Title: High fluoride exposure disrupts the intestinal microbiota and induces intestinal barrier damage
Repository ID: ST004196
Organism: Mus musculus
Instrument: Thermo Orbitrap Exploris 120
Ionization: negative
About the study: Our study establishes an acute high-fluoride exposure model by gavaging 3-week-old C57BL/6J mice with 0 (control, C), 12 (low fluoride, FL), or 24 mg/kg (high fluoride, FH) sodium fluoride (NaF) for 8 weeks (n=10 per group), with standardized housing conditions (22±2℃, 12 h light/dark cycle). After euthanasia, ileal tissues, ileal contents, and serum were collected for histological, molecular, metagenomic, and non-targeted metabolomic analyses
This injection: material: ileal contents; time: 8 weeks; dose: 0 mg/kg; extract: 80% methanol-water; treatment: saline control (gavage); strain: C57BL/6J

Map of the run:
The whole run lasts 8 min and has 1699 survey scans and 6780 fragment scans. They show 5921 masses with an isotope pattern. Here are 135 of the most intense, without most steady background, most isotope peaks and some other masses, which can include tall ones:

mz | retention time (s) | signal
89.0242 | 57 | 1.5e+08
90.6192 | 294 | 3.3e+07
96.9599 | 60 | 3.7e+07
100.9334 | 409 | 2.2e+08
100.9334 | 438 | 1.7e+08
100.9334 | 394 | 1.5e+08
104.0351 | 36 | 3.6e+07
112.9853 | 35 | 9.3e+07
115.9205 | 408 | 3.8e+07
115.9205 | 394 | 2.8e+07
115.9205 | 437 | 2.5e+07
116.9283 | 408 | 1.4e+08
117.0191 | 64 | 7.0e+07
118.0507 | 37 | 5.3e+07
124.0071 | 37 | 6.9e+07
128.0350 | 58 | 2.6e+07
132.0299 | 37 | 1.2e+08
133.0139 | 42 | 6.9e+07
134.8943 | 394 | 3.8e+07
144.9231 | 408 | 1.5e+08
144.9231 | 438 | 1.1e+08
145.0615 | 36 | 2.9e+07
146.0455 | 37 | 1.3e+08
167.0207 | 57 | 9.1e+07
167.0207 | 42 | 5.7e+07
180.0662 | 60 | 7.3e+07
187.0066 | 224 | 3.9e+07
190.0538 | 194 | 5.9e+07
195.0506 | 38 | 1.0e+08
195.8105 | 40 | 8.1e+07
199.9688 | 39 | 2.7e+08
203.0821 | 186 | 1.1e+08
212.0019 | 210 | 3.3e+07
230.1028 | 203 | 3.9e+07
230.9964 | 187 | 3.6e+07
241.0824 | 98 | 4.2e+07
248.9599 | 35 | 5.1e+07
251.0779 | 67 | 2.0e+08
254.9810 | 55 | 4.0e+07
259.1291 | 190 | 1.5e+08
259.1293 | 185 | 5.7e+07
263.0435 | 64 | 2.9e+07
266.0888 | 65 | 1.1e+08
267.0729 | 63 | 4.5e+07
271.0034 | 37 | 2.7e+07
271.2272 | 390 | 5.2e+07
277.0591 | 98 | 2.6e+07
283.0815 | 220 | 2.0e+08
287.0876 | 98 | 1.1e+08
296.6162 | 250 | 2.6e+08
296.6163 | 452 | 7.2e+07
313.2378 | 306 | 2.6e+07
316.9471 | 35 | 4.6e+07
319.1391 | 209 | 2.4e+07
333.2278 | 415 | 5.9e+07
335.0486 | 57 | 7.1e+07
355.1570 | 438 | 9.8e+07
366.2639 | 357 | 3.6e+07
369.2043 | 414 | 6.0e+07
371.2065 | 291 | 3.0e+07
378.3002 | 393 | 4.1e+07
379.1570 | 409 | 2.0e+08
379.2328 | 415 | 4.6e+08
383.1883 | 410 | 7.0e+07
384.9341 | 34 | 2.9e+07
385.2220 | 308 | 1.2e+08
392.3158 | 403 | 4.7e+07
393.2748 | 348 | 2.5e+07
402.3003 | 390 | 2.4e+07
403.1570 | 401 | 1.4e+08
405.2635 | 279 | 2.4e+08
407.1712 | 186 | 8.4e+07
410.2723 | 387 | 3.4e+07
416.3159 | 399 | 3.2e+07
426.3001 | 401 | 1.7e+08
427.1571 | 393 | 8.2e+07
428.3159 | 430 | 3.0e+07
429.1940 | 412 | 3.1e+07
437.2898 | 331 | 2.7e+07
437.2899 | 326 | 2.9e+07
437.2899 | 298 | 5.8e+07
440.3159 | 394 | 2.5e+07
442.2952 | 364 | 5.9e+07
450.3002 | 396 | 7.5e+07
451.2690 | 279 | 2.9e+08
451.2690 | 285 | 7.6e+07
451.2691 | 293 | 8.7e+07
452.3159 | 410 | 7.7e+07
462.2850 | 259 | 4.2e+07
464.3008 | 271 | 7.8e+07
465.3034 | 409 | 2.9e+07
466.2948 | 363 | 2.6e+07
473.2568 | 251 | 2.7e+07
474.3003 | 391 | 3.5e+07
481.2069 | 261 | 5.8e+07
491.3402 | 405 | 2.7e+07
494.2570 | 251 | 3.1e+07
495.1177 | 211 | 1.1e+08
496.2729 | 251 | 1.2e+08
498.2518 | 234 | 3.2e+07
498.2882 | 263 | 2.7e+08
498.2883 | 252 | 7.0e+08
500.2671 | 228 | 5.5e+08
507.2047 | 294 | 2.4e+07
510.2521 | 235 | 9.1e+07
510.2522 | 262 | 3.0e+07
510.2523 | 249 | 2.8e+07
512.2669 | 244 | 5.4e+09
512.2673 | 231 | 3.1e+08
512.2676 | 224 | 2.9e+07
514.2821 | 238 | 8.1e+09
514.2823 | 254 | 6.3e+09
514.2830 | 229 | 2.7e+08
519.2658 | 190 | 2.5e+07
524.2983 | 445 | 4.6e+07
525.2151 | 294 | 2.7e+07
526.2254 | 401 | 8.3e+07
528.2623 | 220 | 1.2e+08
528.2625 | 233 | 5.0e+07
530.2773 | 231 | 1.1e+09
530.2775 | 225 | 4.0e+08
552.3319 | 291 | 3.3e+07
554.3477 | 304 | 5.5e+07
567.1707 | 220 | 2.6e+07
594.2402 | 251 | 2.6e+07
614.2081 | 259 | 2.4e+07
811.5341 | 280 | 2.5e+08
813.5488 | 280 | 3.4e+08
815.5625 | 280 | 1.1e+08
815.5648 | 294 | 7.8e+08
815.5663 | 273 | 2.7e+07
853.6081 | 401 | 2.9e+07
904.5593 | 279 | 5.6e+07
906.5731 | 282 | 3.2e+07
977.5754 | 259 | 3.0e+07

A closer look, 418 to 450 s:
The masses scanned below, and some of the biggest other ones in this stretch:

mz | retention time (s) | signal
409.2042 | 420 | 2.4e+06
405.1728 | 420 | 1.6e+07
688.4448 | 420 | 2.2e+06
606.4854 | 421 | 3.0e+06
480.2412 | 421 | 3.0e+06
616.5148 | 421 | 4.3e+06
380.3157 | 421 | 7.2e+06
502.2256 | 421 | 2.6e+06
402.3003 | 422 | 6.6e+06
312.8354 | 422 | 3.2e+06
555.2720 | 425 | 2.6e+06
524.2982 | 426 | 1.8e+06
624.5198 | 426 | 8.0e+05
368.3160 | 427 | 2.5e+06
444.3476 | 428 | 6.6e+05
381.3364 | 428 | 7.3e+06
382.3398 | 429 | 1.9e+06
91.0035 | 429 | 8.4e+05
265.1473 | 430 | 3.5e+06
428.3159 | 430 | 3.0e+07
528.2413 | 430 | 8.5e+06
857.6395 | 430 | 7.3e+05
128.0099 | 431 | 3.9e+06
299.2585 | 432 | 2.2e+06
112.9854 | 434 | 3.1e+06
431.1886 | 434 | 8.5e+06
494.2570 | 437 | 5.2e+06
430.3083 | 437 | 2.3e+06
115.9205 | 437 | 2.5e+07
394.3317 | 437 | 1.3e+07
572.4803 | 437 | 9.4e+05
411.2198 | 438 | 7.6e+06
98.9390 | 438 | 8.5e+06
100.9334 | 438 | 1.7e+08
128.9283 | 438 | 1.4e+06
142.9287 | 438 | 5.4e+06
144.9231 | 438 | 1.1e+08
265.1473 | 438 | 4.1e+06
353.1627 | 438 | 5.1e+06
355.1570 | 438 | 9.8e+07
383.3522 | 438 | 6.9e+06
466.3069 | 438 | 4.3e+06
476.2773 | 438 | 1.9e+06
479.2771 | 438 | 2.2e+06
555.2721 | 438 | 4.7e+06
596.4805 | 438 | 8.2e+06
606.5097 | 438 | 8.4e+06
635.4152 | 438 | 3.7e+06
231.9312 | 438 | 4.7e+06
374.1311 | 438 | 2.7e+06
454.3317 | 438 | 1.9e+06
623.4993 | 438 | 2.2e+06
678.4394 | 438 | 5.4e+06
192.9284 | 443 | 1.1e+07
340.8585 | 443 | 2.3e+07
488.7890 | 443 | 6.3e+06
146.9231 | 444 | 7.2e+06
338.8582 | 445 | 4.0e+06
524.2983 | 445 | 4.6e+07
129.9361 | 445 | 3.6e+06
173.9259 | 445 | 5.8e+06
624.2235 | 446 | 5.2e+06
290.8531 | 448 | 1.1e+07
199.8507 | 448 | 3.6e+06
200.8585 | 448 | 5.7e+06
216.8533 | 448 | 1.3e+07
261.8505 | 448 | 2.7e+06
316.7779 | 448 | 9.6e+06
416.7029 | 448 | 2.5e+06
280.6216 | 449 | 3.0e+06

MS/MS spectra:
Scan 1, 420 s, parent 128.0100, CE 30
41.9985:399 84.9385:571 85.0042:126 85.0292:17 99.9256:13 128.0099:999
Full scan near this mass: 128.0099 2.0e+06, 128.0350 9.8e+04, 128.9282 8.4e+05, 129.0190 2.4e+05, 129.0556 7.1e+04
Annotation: Ion formula C3H2N3O3-; adduct and structure open.

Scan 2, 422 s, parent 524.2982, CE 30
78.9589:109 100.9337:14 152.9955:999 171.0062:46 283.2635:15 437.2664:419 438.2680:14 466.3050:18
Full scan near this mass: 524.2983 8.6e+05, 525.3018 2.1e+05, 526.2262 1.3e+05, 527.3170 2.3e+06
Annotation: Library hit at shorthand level: LPS 18:0 | C24H48NO9P | [M-H]-. Compound class: lysophosphatidylserine.
Assigned peaks: 78.9589 O3P-; 152.9955 C3H6O5P-; 171.0062 C3H8O6P-; 283.2635 C18H35O2-; 437.2664 C21H42O7P- loss of C3H5NO2

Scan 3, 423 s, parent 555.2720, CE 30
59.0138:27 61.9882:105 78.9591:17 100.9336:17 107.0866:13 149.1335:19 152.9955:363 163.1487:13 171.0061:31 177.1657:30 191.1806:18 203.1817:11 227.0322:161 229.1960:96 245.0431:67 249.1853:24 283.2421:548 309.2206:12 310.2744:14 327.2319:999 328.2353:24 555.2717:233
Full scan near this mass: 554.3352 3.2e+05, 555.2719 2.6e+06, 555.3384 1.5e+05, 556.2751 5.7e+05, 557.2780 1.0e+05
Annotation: lysophosphatidylglycerol; LPG 22:6; C28H45O9P; [M-H]-.
Assigned peaks: 152.9955 C3H6O5P-; 227.0322 C6H12O7P-; 229.1960 C17H25-; 245.0431 C6H14O8P-; 283.2421 C21H31-; 327.2319 C22H31O2-; 555.2717 precursor

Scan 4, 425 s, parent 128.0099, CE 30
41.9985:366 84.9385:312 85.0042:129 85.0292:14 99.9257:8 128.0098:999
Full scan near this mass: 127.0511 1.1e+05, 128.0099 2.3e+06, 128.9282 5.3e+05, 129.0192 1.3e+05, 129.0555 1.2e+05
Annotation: Ion formula C3H2N3O3-; adduct and structure open.
Assigned peaks: 41.9985 CNO- loss of C2H2N2O2; 85.0042 C2HN2O2- loss of HNCO; 128.0098 precursor

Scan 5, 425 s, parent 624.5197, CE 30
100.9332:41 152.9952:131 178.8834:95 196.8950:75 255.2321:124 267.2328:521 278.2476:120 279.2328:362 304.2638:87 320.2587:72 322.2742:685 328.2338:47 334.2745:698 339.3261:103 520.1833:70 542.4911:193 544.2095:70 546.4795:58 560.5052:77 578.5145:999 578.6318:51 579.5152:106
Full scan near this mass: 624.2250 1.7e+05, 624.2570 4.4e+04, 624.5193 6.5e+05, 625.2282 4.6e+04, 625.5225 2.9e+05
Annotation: Ion formula C37H70NO6-; adduct and structure open.
Assigned peaks: 255.2321 C16H31O2-; 267.2328 C17H31O2-; 278.2476 C18H32NO-; 279.2328 C18H31O2-; 304.2638 C20H34NO-; 320.2587 C20H34NO2-; 322.2742 C20H36NO2-; 334.2745 C21H36NO2-; 339.3261 C22H43O2-; 560.5052 C36H66NO3- loss of CH2O2 + H2O; 578.5145 C36H68NO4- loss of CH2O2

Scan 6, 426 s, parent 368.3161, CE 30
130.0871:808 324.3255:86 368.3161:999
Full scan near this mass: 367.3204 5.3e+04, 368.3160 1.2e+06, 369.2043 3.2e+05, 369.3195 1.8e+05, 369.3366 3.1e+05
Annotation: C22H42NO3-; most likely C22H43NO3 as [M-H]-. No structure assigned. Class: Carboxylic acids and derivatives.
Assigned peaks: 130.0871 C6H12NO2-; 368.3161 precursor

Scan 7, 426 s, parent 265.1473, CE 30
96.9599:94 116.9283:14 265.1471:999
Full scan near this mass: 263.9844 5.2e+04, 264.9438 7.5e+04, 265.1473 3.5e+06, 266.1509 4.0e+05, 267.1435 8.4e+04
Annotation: Dodecyl sulfate, CCCCCCCCCCCCOS(=O)(=O)O or a close isomer (C12H26O4S, [M-H]-). Class: Organic sulfuric acids and derivatives.
Assigned peaks: 96.9599 HO4S-; 265.1471 precursor

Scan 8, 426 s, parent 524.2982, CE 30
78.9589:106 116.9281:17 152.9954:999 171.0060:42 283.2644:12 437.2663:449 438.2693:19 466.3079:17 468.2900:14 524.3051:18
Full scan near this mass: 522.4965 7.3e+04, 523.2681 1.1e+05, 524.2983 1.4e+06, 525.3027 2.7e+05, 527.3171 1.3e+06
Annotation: Lipid LPS 18:0 (C24H48NO9P, [M-H]-), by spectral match. (lysophosphatidylserine).
Assigned peaks: 78.9589 O3P-; 152.9954 C3H6O5P-; 171.0060 C3H8O6P-; 283.2644 C18H35O2-; 437.2663 C21H42O7P- loss of C3H5NO2

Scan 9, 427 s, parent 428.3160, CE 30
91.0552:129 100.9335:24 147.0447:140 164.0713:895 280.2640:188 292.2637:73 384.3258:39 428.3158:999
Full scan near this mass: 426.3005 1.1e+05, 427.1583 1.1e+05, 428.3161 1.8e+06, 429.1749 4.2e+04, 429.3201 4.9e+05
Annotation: Ion formula C27H42NO3-; adduct and structure open. Class: Carboxylic acids and derivatives.
Assigned peaks: 91.0552 C7H7-; 147.0447 C9H7O2-; 164.0713 C9H10NO2-; 280.2640 C18H34NO-; 292.2637 C19H34NO-; 384.3258 C26H42NO- loss of CO2; 428.3158 precursor

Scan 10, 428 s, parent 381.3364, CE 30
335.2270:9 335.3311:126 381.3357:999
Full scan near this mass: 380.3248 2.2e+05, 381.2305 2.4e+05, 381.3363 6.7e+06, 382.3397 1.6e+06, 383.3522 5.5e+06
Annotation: Ion formula C24H45O3-; adduct and structure open. Class: Fatty Acyls.
Assigned peaks: 335.3311 C23H43O- loss of CH2O2; 381.3357 precursor

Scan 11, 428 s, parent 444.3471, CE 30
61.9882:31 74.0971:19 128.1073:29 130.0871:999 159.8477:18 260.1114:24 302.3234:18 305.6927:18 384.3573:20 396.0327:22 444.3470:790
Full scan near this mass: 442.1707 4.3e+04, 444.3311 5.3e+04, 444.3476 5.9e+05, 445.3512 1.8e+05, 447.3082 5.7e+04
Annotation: Ion formula C28H46NO3-; adduct and structure open. Class: Carboxylic acids and derivatives.
Assigned peaks: 130.0871 C6H12NO2-; 444.3470 precursor

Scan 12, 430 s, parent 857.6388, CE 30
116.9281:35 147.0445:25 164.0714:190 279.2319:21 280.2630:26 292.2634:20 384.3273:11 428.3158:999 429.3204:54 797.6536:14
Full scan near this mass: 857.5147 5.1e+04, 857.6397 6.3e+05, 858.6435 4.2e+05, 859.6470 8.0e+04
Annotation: Tentative composition C54H85N2O6-. This ion alone may not settle the call.
Assigned peaks: 164.0714 C9H10NO2-; 428.3158 C27H42NO3-

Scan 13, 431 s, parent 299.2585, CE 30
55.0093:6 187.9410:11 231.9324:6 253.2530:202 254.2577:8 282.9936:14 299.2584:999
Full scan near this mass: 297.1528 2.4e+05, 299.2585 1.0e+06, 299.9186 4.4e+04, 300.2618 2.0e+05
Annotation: Ion formula C18H35O3-; adduct and structure open. Class: Fatty Acyls.
Assigned peaks: 253.2530 C17H33O- loss of CH2O2; 299.2584 precursor

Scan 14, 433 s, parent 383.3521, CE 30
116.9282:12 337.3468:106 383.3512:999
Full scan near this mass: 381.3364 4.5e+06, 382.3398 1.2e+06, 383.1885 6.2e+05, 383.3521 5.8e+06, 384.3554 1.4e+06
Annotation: Ion formula C24H47O3-; adduct and structure open. Class: Fatty Acyls. A better scan would help confirm this.
Assigned peaks: 337.3468 C23H45O- loss of CH2O2; 383.3512 precursor

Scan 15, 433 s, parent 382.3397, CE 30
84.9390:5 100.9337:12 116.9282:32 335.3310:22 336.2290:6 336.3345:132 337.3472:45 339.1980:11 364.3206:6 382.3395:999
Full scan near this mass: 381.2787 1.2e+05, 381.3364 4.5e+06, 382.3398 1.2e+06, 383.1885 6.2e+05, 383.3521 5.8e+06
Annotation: Ion formula C24H45O3-; adduct and structure open. What was isolated is the M+1 isotope of that ion.

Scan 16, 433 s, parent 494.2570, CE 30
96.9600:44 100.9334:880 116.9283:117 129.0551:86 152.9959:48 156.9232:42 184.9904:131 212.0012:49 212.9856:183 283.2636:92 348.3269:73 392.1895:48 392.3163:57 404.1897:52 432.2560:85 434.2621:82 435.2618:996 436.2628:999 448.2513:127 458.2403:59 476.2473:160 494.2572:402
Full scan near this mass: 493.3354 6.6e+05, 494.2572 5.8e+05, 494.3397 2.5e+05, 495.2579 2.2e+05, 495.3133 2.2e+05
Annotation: No formula scored well. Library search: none. The spectrum may be mixed.

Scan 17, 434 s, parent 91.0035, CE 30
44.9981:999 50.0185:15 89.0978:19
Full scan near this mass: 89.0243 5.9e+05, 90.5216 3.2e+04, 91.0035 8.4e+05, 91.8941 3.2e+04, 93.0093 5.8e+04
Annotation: Ion formula C2H3O4-; adduct and structure open.
Assigned peaks: 44.9981 CHO2- loss of CH2O2

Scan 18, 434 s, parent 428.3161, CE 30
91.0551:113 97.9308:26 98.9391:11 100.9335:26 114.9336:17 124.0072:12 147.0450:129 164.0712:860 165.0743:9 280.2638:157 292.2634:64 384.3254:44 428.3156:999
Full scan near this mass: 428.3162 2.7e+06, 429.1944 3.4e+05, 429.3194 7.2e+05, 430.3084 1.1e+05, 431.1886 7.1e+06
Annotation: Ion formula C27H42NO3-; adduct and structure open. Class: Carboxylic acids and derivatives.
Assigned peaks: 91.0551 C7H7-; 147.0450 C9H7O2-; 164.0712 C9H10NO2-; 280.2638 C18H34NO-; 292.2634 C19H34NO-; 384.3254 C26H42NO- loss of CO2; 428.3156 precursor

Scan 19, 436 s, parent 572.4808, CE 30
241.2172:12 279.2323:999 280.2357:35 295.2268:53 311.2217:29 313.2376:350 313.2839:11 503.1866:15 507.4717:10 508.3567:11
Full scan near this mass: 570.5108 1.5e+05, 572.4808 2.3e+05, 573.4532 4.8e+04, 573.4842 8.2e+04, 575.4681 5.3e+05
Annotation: Candidate ion formulas, none certain: C33H67NO4P-, score 0.27. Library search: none.

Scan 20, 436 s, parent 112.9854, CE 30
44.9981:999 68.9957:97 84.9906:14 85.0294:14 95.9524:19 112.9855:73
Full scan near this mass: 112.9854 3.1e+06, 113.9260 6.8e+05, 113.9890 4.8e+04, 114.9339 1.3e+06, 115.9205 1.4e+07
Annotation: Ion formula C2H2NaO4-; adduct and structure open. This ion alone may not settle the call.
Assigned peaks: 44.9981 CHO2- loss of CHNaO2; 68.9957 CH2NaO2- loss of CO2; 112.9855 precursor

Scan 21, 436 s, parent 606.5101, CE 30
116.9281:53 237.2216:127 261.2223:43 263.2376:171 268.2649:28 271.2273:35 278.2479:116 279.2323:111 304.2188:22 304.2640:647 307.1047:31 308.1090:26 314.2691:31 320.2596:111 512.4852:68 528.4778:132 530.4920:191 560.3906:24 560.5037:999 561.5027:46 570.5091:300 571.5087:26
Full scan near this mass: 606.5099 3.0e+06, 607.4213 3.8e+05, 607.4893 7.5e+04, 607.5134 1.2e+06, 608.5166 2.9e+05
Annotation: Ion formula C37H68NO5-; adduct and structure open. Class: Sphingolipids.
Assigned peaks: 237.2216 C16H29O-; 261.2223 C18H29O-; 263.2376 C18H31O-; 278.2479 C18H32NO-; 279.2323 C18H31O2-; 304.2640 C20H34NO-; 320.2596 C20H34NO2-; 528.4778 C35H62NO2- loss of C2H6O3; 530.4920 C35H64NO2- loss of C2H4O3; 560.5037 C36H66NO3- loss of CH2O2

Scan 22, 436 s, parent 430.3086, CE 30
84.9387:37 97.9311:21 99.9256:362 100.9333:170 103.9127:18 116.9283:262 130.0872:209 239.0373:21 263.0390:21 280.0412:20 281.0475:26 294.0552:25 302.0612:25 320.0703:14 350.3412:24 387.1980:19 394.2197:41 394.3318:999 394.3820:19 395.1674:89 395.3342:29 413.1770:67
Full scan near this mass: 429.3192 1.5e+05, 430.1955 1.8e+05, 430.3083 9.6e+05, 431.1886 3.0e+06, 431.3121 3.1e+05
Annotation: C24H45ClNO3-; most likely C24H45NO3 as [M+Cl]-. No structure assigned. This ion alone may not settle the call.
Assigned peaks: 130.0872 C6H12NO2-; 394.3318 C24H44NO3- loss of HCl

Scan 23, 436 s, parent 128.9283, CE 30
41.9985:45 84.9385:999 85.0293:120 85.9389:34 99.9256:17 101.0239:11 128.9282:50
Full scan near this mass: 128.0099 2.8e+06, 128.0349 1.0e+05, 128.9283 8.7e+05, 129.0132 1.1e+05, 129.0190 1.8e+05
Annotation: Reads as inorganic or metal-containing ion.

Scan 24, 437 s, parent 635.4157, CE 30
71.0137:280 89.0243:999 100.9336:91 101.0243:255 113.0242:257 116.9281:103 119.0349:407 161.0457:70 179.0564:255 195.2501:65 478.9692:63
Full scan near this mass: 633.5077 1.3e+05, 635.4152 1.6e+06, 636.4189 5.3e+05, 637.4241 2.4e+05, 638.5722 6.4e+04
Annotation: Tentative composition C36H59O9-.
Assigned peaks: 71.0137 C3H3O2-; 89.0243 C3H5O3-; 101.0243 C4H5O3-; 113.0242 C5H5O3-; 119.0349 C4H7O4-; 161.0457 C6H9O5-; 179.0564 C6H11O6-

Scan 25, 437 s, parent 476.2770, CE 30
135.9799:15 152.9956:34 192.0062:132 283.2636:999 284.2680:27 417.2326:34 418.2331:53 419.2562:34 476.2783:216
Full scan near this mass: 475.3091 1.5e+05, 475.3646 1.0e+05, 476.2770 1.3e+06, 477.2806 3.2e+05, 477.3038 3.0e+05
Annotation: Tentative composition C23H43NO7P-. A better scan would help confirm this.
Assigned peaks: 192.0062 C5H7NO5P-; 283.2636 C18H35O2-; 476.2783 precursor

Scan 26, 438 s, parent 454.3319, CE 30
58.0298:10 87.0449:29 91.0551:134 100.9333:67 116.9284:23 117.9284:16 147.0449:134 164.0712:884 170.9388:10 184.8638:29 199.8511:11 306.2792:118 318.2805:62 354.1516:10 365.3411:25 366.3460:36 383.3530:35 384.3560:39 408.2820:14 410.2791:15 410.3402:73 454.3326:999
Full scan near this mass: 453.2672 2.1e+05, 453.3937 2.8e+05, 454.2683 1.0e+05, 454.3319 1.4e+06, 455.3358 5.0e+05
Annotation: C29H44NO3-; most likely C29H45NO3 as [M-H]-. No structure assigned. Class: Carboxylic acids and derivatives.
Assigned peaks: 91.0551 C7H7-; 147.0449 C9H7O2-; 164.0712 C9H10NO2-; 306.2792 C20H36NO-; 318.2805 C21H36NO-; 454.3326 precursor

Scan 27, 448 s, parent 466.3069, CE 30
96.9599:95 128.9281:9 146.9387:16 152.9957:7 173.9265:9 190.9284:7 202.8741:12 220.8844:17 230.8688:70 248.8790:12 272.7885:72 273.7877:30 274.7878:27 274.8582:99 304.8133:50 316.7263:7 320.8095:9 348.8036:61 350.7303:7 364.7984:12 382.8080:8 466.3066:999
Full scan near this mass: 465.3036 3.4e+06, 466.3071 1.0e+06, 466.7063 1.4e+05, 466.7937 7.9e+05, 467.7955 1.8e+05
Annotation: Ion formula C27H45O4S-; adduct and structure open. What was isolated is the M+1 isotope of that ion. The spectrum may be mixed.

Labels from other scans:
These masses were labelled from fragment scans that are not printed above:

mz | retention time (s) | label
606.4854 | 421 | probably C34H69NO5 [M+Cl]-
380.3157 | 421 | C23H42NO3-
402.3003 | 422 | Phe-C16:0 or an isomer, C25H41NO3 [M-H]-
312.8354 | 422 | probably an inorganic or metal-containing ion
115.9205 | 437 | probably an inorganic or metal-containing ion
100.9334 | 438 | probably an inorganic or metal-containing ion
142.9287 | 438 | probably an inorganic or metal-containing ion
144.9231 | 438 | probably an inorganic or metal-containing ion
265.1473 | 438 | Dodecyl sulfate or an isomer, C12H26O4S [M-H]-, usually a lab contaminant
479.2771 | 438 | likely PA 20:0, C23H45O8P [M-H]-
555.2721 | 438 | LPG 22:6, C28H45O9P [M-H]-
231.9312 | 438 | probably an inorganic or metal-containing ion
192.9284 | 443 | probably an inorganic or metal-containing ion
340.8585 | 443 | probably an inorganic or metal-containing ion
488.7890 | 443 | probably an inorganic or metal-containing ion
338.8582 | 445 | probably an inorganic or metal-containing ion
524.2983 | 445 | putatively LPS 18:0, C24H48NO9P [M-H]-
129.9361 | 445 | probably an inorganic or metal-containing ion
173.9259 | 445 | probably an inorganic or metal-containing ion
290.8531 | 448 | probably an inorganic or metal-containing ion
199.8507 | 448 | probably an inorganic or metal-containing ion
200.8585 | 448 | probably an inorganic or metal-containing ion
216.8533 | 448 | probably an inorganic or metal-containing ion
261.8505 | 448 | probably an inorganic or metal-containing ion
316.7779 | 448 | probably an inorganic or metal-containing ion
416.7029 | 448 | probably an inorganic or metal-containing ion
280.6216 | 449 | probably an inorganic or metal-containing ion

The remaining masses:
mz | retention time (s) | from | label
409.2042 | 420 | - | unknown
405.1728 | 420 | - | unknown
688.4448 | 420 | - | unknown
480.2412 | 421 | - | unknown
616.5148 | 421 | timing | probably [M+HCOO]- of the molecule that gives 606.4854 (C34H69NO5)
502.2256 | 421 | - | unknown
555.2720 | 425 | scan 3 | LPG 22:6, C28H45O9P [M-H]-
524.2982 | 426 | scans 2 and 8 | putatively LPS 18:0, C24H48NO9P [M-H]-
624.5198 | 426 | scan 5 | C37H70NO6-
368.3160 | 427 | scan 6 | probably C22H43NO3 [M-H]-
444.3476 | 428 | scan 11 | C28H46NO3-
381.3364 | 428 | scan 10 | C24H45O3-
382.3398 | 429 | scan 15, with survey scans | probably an isotope peak of 381.3364
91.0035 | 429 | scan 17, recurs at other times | C2H3O4- (perhaps background, or a peak's tail)
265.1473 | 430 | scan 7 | Dodecyl sulfate or an isomer, C12H26O4S [M-H]-, usually a lab contaminant
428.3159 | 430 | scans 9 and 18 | C27H42NO3-
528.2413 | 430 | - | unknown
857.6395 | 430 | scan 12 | tentatively C54H85N2O6-
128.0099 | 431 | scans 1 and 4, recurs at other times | probably C3H2N3O3- (perhaps background, or a peak's tail)
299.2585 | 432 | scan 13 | C18H35O3-
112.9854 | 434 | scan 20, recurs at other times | probably C2H2NaO4- (perhaps background, or a peak's tail)
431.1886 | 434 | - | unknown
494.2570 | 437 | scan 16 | unknown
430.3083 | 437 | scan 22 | probably C24H45NO3 [M+Cl]-
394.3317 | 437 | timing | probably [M-H]- of the molecule that gives 430.3083 (C24H45NO3)
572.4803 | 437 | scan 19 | unknown
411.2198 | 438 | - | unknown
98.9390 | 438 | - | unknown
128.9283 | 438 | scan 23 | probably an inorganic or metal-containing ion
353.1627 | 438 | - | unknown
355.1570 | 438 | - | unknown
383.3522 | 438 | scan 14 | probably C24H47O3-
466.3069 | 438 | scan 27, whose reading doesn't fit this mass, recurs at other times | unknown (perhaps background, or a peak's tail)
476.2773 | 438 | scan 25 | tentatively C23H43NO7P-
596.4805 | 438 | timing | probably [M+Cl]- of the molecule that gives 606.5097 (C36H67NO3)
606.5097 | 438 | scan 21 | C37H68NO5-, which with 596.4805 and 623.4993 fits [M+HCOO]- of C36H67NO3
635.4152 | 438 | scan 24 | tentatively C36H59O9-
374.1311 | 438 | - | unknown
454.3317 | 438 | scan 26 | probably C29H45NO3 [M-H]-
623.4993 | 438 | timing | probably [M+NO3]- of the molecule that gives 606.5097 (C36H67NO3)
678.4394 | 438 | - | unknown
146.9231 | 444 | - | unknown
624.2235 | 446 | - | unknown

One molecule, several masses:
- At 421 s, 2 masses probably come from one molecule, C34H69NO5: 606.4854 [M+Cl]- and 616.5148 [M+HCOO]-.
- At 437 s, 2 masses probably come from one molecule, C24H45NO3: 430.3083 [M+Cl]- and 394.3317 [M-H]-.
- At 438 s, 3 masses probably come from one molecule, C36H67NO3: 606.5097 [M+HCOO]-, 596.4805 [M+Cl]- and 623.4993 [M+NO3]-.